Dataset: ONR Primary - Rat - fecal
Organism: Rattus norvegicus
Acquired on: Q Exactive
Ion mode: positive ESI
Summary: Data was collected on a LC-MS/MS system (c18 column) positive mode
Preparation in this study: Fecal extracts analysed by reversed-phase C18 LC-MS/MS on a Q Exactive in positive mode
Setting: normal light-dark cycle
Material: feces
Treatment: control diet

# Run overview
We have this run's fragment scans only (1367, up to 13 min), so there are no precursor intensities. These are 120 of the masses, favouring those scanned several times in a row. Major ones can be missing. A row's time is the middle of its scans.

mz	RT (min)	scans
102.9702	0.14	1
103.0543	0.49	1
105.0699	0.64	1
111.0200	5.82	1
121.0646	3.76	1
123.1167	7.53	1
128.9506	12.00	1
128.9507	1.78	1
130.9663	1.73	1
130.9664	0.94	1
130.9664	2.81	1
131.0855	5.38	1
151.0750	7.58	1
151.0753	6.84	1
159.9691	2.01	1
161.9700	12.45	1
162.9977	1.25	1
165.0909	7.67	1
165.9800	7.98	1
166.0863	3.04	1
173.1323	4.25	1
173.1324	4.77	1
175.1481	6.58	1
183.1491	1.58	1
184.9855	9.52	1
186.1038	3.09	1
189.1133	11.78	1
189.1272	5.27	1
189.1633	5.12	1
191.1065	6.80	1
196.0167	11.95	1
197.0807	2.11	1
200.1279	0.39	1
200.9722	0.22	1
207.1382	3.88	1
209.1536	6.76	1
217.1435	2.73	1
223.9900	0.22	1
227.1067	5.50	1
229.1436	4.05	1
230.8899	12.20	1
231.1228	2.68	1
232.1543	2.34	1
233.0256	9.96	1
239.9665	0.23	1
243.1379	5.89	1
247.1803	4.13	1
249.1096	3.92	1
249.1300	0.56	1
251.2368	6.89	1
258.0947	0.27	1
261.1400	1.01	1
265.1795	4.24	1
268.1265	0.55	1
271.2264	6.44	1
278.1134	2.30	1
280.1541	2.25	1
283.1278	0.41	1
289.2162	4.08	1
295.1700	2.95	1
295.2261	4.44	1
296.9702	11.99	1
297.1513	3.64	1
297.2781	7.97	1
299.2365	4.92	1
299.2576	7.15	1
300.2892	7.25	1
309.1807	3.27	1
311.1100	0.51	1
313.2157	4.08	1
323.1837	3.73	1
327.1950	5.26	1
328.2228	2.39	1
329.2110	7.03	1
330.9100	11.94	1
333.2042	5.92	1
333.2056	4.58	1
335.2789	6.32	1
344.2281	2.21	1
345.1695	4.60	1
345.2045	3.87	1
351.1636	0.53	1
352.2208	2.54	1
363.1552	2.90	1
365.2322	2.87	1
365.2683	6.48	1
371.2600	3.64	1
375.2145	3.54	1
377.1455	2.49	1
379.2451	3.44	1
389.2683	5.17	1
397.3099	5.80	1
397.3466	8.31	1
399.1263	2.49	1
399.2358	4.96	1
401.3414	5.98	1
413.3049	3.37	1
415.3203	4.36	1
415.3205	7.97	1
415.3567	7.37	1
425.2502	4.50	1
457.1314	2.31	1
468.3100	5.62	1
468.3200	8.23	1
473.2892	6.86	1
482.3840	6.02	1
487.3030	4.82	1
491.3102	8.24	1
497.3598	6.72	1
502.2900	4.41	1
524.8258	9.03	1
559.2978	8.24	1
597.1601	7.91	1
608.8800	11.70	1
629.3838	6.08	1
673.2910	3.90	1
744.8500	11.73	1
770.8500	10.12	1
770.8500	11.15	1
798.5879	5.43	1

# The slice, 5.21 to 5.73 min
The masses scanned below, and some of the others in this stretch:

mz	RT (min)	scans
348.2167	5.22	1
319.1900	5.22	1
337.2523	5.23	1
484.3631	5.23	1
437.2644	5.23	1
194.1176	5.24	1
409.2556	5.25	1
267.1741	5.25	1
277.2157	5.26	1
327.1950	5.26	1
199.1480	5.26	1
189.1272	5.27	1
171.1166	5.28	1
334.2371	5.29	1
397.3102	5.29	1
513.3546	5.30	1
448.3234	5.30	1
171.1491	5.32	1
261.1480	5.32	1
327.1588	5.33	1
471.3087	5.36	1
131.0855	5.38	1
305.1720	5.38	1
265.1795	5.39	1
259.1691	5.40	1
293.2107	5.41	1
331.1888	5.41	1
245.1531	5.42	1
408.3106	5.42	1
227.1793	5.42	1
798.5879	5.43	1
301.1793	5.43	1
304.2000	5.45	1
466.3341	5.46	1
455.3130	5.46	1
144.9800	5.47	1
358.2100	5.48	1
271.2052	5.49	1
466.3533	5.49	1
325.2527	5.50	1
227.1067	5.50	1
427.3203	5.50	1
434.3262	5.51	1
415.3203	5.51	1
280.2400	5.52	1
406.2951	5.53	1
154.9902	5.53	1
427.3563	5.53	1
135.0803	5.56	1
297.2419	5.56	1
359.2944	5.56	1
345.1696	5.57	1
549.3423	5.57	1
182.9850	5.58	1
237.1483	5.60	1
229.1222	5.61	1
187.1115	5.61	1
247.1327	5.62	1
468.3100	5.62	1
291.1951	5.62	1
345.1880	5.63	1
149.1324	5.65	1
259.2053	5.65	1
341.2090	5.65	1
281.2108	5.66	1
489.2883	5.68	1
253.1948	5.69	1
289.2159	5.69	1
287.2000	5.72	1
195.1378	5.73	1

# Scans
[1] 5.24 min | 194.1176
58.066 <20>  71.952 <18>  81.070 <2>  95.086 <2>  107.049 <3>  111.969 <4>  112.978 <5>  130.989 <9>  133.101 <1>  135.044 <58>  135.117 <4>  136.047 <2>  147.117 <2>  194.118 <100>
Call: C11H16NO2+; most likely C11H16NO2 as [M]+. No structure assigned. Estimated probability 0.80.
Peak assignments: 58.066: C3H8N+; 107.049: C7H7O+ loss of C4H9NO; 135.044: C8H7O2+ loss of C3H9N; 135.117: C10H15+ loss of CHNO2; 194.118: C11H16NO2+ (precursor)
Structure candidates for C11H16NO2 [M]+, most likely first: 0.48 (4-carboxyphenyl)methyl-trimethylazanium, C[N+](C)(C)Cc1ccc(C(=O)O)cc1; 0.03 (3-carboxyphenyl)methyl-trimethylazanium, C[N+](C)(C)Cc1cccc(C(=O)O)c1; 0.49 not listed

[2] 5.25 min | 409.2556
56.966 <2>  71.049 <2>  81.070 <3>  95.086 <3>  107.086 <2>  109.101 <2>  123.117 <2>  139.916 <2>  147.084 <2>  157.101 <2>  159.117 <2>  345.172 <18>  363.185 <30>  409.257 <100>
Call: Tentative composition C21H38NaO6+. Another ion of the same compound would help confirm this.

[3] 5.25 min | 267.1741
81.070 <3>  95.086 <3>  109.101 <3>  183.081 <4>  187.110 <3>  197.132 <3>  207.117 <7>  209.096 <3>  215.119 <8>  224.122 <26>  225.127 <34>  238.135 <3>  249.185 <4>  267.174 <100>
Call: Tentative composition C19H23O+. This scan alone may not settle the call. Estimated probability 0.80.
Peak assignments: 81.070: C6H9+; 95.086: C7H11+; 109.101: C8H13+; 183.081: C13H11O+ loss of C6H12; 197.132: C15H17+ loss of C4H6O; 207.117: C16H15+ loss of C3H8O; 209.096: C15H13O+ loss of C4H10; 225.127: C16H17O+ loss of C3H6; 267.174: C19H23O+ (precursor)
Structure candidates for C19H22O [M+H]+, most likely first: 0.07 4-benzylidene-2,6-di(propan-2-yl)cyclohexa-2,5-dien-1-one, CC(C)C1=CC(=Cc2ccccc2)C=C(C(C)C)C1=O; 0.05 CCCc1cccc2c1CC(=O)CC21CC2=CCC1C2; 0.04 CC(C)c1ccc2c(c1)C1(CC(=O)C2)CC2=CCC1C2; 0.03 CCCc1ccc2c(c1)C1(CC(=O)C2)CC2=CCC1C2; 0.03 CC(C)c1ccc2c(c1)CC(=O)CC21CC2=CCC1C2; 0.78 not listed

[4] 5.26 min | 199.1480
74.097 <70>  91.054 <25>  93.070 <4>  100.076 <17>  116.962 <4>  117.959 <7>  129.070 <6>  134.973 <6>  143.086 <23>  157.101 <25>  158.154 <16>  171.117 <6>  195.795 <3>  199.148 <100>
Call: Tentative composition C15H19+.

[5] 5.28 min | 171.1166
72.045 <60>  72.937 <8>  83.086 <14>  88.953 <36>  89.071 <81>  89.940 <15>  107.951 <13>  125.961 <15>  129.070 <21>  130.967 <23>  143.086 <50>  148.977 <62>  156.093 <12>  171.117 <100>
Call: The ion is C13H15+. This scan alone may not settle the call.

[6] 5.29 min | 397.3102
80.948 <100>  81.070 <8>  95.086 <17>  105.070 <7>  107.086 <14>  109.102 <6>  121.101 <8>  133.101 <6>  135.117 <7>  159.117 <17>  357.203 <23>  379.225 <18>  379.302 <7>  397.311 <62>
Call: The ion is C27H41O2+.

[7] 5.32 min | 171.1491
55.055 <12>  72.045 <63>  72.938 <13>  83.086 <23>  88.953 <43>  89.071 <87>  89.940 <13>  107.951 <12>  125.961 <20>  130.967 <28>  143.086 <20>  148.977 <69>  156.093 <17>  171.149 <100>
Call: The ion is C9H19N2O+.

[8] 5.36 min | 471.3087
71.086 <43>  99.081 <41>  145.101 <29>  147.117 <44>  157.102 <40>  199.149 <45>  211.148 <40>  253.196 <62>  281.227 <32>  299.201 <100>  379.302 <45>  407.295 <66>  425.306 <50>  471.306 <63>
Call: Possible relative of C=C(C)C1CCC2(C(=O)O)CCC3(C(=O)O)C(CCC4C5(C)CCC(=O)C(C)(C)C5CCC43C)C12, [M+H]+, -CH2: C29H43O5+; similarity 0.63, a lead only. Ranked ion formulas (unconfirmed): C29H43O5+, score 0.86. Under C29H43O5+: assigned ions: 425.306 C28H41O3+, 407.295 C28H39O2+, 379.302 C27H39O+, 299.201 C20H27O2+, 281.227 C21H29+, 253.196 C19H25+, 211.148 C16H19+, 199.149 C15H19+, 157.102 C12H13+, 147.117 C11H15+, 145.101 C11H13+, 99.081 C6H11O+, 71.086 C5H11+. Precursor loses CH2O2 + H2O to 407.295.

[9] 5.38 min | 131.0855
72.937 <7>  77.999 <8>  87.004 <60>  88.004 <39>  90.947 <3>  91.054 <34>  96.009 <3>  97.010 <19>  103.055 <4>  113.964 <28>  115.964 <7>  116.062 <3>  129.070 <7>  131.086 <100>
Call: Tentative composition C10H11+. Some main peaks are unassigned, so the spectrum may be mixed.

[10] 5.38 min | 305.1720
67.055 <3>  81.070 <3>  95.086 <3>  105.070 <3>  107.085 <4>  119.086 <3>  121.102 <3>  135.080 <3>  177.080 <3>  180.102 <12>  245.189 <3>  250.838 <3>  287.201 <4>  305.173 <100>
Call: The ion is C16H26NaO4+. Another ion of the same compound would help confirm this.

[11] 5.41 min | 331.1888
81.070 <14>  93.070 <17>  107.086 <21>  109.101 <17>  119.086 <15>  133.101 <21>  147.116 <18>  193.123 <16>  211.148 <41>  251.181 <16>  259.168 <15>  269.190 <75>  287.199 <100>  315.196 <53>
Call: Tentative composition C20H27O4+. This scan alone may not settle the call. Estimated probability 0.73.
Peak assignments: 81.070: C6H9+; 93.070: C7H9+; 107.086: C8H11+; 109.101: C8H13+; 119.086: C9H11+; 133.101: C10H13+; 147.116: C11H15+; 193.123: C12H17O2+; 211.148: C16H19+; 251.181: C19H23+ loss of CH4O4; 269.190: C19H25O+ loss of CH2O3
Structure candidates for C20H26O4 [M+H]+, most likely first: 0.07 CC(C)C1=CC(=O)C2=C(CCC3C(C)(C(=O)O)CCCC23C)C1=O; 0.03 CC(CO)c1ccc2c(c1)C(=O)CC1C(C)(C(=O)O)CCCC21C (in silico); 0.03 CC1C2=CC(=O)OC2=CC2C1CCC1C(C)(C(=O)O)CCCC21C; 0.03 CC1(C(=O)O)CCCC2(C)C1CCC1(C)c3cocc3C(=O)CC12; 0.84 not listed

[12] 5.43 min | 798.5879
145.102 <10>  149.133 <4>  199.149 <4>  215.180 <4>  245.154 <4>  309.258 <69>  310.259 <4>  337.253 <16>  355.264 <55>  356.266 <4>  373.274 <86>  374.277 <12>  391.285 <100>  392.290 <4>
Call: Likely 12-Ketolithocholic acid, CC(CCC(=O)O)C1CCC2C3CCC4CC(O)CCC4(C)C3CC(=O)C12C or a close isomer (C24H38O4, [2M+NH4]+). Another ion of the same compound would help confirm this. Estimated probability 0.73.
Peak assignments: 145.102: C11H13+; 149.133: C11H17+; 309.258: C23H33+; 337.253: C24H33O+; 355.264: C24H35O2+; 373.274: C24H37O3+; 391.285: C24H39O4+

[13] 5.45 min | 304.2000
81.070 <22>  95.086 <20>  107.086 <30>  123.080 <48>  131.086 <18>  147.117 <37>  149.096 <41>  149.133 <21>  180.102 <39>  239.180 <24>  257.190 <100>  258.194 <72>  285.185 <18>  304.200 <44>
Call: By mass alone: 149.133 C11H17+, 149.096 C10H13O+, 147.117 C11H15+, 123.080 C8H11O+, 107.086 C8H11+, 95.086 C7H11+, 81.070 C6H9+.

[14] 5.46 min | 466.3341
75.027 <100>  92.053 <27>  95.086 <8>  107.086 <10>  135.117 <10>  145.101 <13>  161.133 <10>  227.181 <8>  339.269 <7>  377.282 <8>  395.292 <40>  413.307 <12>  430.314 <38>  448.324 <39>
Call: Tentative composition C27H48NO3S+. Estimated probability 0.69.
Peak assignments: 75.027: C3H7S+; 92.053: C3H10NS+; 95.086: C7H11+; 107.086: C8H11+; 135.117: C10H15+; 145.101: C11H13+; 161.133: C12H17+; 339.269: C24H35O+; 430.314: C27H44NOS+ loss of 2 H2O; 448.324: C27H46NO2S+ loss of H2O
Structure candidates for C27H47NO3S [M+H]+, most likely first: 0.19 CSCCNC(=O)CCC(C)C1CCC2C3C(O)CC4CC(O)CCC4(C)C3CCC12C; 0.10 CSCCNC(=O)CCC(C)C1CCC2C3CCC4CC(O)CCC4(C)C3CC(O)C12C; 0.05 CSCCNC(=O)CCC(C)C1CCC2C3CC(O)C4CC(O)CCC4(C)C3CCC12C (in silico); 0.66 not listed

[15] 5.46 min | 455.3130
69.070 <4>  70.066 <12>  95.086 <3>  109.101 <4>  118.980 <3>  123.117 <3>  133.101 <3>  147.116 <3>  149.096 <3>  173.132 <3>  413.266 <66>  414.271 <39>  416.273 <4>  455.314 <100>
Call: Precursor loses C3H6 to 413.266. By mass alone: 109.101 C8H13+, 95.086 C7H11+, 70.066 C4H8N+, 69.070 C5H9+.

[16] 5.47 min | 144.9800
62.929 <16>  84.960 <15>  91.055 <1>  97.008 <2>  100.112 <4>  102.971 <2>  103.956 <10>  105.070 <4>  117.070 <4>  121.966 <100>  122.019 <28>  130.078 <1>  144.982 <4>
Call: Likely inorganic or metal-containing ion. Estimated probability 0.80.

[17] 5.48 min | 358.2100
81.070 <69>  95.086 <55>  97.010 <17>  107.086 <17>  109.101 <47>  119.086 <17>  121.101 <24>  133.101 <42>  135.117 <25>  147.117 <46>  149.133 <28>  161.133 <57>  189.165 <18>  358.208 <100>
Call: By mass alone: 161.133 C12H17+, 149.133 C11H17+, 147.117 C11H15+, 135.117 C10H15+, 133.101 C10H13+, 121.101 C9H13+, 119.086 C9H11+, 109.101 C8H13+, 107.086 C8H11+, 95.086 C7H11+, 81.070 C6H9+.

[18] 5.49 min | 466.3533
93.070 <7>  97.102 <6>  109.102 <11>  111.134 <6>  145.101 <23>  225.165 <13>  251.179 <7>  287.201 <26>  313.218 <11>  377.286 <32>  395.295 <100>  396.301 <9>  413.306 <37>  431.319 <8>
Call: C27H48NO5+; most likely C27H44O5 as [M+NH4]+. No structure assigned. Estimated probability 0.92.
Peak assignments: 93.070: C7H9+; 97.102: C7H13+; 109.102: C8H13+; 145.101: C11H13+; 225.165: C17H21+; 251.179: C19H23+; 377.286: C27H37O+; 395.295: C27H39O2+; 413.306: C27H41O3+ loss of 2 H2O + NH3
Structure candidates for C27H44O5 [M+NH4]+, most likely first: 0.15 3alpha,12alpha-Dihydroxy-7-oxo-5beta-cholestan-26-oic acid, CC(CCCC(C)C1CCC2C3C(=O)CC4CC(O)CCC4(C)C3CC(O)C12C)C(=O)O; 0.04 CC1(C)CCC(C(C)(O)C2CCC3(O)C4=CCC5CC(O)C(O)CC5(C)C4CCC23C)O1; 0.81 not listed

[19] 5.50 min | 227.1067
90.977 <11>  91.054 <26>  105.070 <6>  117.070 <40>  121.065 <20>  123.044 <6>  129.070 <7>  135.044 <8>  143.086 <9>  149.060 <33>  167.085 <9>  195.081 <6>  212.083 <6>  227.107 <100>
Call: Tentatively Pinosylvin methyl ether, COc1cc(O)cc(C=Cc2ccccc2)c1 or a related isomer (C15H14O2, [M+H]+). Estimated probability 0.51.
Peak assignments: 91.054: C7H7+; 105.070: C8H9+; 117.070: C9H9+; 121.065: C8H9O+; 123.044: C7H7O2+; 129.070: C10H9+ loss of C5H6O2; 135.044: C8H7O2+ loss of C7H8; 143.086: C11H11+ loss of C4H4O2; 149.060: C9H9O2+ loss of C6H6; 167.085: C13H11+ loss of C2H4O2; 195.081: C14H11O+ loss of CH4O; 212.083: C14H12O2+•; 227.107: C15H15O2+ (precursor)
Structure candidates for C15H14O2 [M+H]+, most likely first: 0.38 Pinosylvin methyl ether, COc1cc(O)cc(C=Cc2ccccc2)c1; 0.04 C=C1C(OC)=CC(=O)C1C=Cc1ccccc1; 0.03 5-methoxy-2-[(E)-2-phenylethenyl]phenol, COc1ccc(C=Cc2ccccc2)c(O)c1; 0.55 not listed

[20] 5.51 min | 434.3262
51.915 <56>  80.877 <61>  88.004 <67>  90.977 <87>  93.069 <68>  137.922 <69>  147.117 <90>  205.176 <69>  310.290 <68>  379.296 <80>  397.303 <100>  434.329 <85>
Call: Tentative composition C26H44NO4+.

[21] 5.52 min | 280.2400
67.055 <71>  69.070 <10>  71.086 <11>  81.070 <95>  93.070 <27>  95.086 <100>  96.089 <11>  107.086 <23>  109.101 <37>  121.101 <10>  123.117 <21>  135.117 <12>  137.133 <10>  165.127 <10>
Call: Tentative composition C16H35KN+. Another ion of the same compound would help confirm this.

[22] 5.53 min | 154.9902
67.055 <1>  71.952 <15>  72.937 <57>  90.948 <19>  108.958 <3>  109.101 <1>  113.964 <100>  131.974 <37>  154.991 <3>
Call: Likely inorganic or metal-containing ion. Estimated probability 0.80.

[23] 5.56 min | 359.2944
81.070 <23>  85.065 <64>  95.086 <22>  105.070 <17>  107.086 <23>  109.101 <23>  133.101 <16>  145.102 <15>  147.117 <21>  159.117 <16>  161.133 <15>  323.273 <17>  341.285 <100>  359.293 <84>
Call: The ion is C24H39O2+. Estimated probability 1.00.
Peak assignments: 81.070: C6H9+; 85.065: C5H9O+; 95.086: C7H11+; 105.070: C8H9+; 107.086: C8H11+; 109.101: C8H13+; 133.101: C10H13+; 145.102: C11H13+; 147.117: C11H15+; 159.117: C12H15+; 161.133: C12H17+; 323.273: C24H35+ loss of 2 H2O; 341.285: C24H37O+ loss of H2O; 359.293: C24H39O2+ (precursor)
Structure candidates, most likely first: 0.17 CC(CCCO)C1CCC2=C3CCC4CC(O)CCC4(C)C3CC(O)C21C as [M+H-H2O]+; 0.07 5beta-Cholane-3alpha,7alpha,12alpha,24-tetrol, CC(CCCO)C1CCC2C3C(O)CC4CC(O)CCC4(C)C3CC(O)C12C as [M+H-2H2O]+; 0.76 not listed

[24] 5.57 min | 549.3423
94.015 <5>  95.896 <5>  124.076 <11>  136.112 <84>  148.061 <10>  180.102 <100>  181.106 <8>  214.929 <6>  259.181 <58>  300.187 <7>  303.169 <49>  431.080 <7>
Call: By mass alone: 136.112 C9H14N+, 124.076 C7H10NO+.

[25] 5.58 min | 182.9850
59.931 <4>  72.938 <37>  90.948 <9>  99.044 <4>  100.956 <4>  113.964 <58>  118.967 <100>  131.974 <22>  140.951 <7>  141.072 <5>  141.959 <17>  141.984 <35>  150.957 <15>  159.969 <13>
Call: Likely inorganic or metal-containing ion. Estimated probability 0.80.

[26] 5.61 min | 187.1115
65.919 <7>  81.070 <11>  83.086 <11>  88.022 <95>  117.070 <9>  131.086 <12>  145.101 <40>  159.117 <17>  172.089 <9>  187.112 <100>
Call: Tentative composition C13H15O+.

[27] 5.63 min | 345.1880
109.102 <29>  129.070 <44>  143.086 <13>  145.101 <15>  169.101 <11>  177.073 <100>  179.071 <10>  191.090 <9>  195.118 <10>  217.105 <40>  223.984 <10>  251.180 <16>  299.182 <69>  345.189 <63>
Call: C21H29O2S+; most likely C21H28O2S as [M+H]+. No structure assigned. Estimated probability 0.86.
Peak assignments: 109.102: C8H13+; 129.070: C10H9+; 143.086: C11H11+; 145.101: C11H13+; 169.101: C13H13+; 177.073: C11H13S+; 195.118: C15H15+; 217.105: C14H17S+; 251.180: C19H23+ loss of C2H6O2S; 299.182: C20H27S+ loss of CH2O2; 345.189: C21H29O2S+ (precursor)

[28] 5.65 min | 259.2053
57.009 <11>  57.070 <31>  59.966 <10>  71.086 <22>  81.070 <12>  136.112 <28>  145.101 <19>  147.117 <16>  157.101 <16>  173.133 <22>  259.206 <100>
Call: Tentative composition C18H27O+. Estimated probability 0.82.
Peak assignments: 57.070: C4H9+; 71.086: C5H11+; 81.070: C6H9+; 145.101: C11H13+; 147.117: C11H15+; 157.101: C12H13+; 173.133: C13H17+ loss of C5H10O; 259.206: C18H27O+ (precursor)
Structure candidates for C18H26O [M+H]+, most likely first: 0.07 2-[(4-tert-butylphenyl)methyl]-5-ethylcyclopentan-1-one, CCC1CCC(Cc2ccc(C(C)(C)C)cc2)C1=O; 0.04 7-bicyclo[4.1.0]heptanyl-[4-(2-methylpropyl)phenyl]methanol, CC(C)Cc1ccc(C(O)C2C3CCCCC32)cc1; 0.04 1-(1,2,2,3-tetramethyl-3-propan-2-ylinden-1-yl)ethanone, CC(=O)C1(C)c2ccccc2C(C)(C(C)C)C1(C)C; 0.85 not listed

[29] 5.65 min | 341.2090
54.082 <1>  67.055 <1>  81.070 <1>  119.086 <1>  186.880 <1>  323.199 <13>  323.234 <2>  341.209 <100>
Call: C20H30NaO3+; most likely C20H30O3 as [M+Na]+. No structure assigned. Estimated probability 0.82.
Peak assignments: 67.055: C5H7+; 81.070: C6H9+; 119.086: C9H11+; 323.199: C20H28NaO2+ loss of H2O; 341.209: C20H30NaO3+ (precursor)

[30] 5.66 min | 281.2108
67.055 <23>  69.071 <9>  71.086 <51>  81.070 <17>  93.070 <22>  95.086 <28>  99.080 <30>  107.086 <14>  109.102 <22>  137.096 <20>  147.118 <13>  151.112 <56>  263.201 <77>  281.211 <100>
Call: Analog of FA 18:2;O; mass difference -16.0313, -CH4. So [M+H]+ of C17H28O3. The scaffold is a hypothesis.
Peak assignments: 67.055: C5H7+; 69.071: C5H9+; 71.086: C5H11+; 81.070: C6H9+; 93.070: C7H9+; 95.086: C7H11+; 99.080: C6H11O+; 107.086: C8H11+; 109.102: C8H13+; 137.096: C9H13O+; 147.118: C11H15+; 151.112: C10H15O+; 263.201: C17H27O2+ loss of H2O; 281.211: C17H29O3+ (precursor)

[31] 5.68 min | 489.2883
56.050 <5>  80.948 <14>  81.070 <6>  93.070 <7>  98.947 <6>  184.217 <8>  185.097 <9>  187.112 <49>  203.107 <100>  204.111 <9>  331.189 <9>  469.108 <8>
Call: By mass alone: 93.070 C7H9+, 81.070 C6H9+, 56.050 C3H6N+.

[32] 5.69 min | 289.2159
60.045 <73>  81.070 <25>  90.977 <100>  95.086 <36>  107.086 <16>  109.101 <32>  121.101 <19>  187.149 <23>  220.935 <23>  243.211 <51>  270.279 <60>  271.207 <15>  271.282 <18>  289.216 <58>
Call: The ion is C19H29O2+.

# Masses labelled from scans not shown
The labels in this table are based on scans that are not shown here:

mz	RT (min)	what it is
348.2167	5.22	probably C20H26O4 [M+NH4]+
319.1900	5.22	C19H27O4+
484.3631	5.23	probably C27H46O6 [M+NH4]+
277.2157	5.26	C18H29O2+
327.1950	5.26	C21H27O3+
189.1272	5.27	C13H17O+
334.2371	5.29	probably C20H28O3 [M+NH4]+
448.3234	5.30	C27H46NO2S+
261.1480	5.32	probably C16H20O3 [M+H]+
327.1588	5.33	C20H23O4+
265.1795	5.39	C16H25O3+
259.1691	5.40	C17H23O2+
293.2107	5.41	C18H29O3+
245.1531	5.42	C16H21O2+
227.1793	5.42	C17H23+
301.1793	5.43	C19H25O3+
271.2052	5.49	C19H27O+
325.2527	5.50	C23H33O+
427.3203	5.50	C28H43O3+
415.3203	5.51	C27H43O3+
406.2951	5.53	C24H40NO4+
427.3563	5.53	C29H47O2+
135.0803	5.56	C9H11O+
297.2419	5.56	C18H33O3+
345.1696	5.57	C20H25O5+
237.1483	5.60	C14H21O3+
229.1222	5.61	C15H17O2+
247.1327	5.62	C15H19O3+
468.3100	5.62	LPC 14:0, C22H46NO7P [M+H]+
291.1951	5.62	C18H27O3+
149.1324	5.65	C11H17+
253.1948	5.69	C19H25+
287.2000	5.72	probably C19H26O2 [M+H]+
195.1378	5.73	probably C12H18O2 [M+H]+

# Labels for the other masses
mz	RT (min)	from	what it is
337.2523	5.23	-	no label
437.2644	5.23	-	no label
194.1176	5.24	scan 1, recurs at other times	probably C11H16NO2 [M]+ (perhaps background, or a peak's tail)
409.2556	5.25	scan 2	tentatively C21H38NaO6+
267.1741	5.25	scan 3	tentatively C19H23O+
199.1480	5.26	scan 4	tentatively C15H19+
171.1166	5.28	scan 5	probably C13H15+
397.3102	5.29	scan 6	probably C27H41O2+
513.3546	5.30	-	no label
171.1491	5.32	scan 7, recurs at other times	probably C9H19N2O+ (perhaps background, or a peak's tail)
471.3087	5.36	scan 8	no label
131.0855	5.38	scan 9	tentatively C10H11+ (the spectrum may be mixed)
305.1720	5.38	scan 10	probably C16H26NaO4+
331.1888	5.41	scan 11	tentatively C20H27O4+
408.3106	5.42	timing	probably [M+NH4]+ of the molecule that gives 798.5879 (likely 12-Ketolithocholic acid or an isomer)
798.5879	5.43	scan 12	likely 12-Ketolithocholic acid or an isomer, C24H38O4 [2M+NH4]+
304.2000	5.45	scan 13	no label
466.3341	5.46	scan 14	tentatively C27H48NO3S+
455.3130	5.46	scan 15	no label
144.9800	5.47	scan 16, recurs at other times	probably an inorganic or metal-containing ion (perhaps background, or a peak's tail)
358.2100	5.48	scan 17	no label
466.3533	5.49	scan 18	probably C27H44O5 [M+NH4]+
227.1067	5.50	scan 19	tentatively Pinosylvin methyl ether or an isomer, C15H14O2 [M+H]+
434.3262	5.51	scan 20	tentatively C26H44NO4+
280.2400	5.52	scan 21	tentatively C16H35KN+
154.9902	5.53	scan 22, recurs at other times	probably an inorganic or metal-containing ion (perhaps background, or a peak's tail)
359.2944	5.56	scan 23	C24H39O2+
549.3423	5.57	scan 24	no label
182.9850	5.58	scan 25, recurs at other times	probably an inorganic or metal-containing ion (perhaps background, or a peak's tail)
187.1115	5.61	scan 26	tentatively C13H15O+
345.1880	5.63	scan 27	probably C21H28O2S [M+H]+
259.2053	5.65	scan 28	tentatively C18H27O+
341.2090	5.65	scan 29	probably C20H30O3 [M+Na]+
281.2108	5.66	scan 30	probably C17H28O3 [M+H]+
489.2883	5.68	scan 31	no label
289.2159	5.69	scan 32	probably C19H29O2+

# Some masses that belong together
- At 5.43 min, 2 masses probably come from one molecule, likely 12-Ketolithocholic acid or an isomer (C24H38O4): 798.5879 [2M+NH4]+ and 408.3106 [M+NH4]+.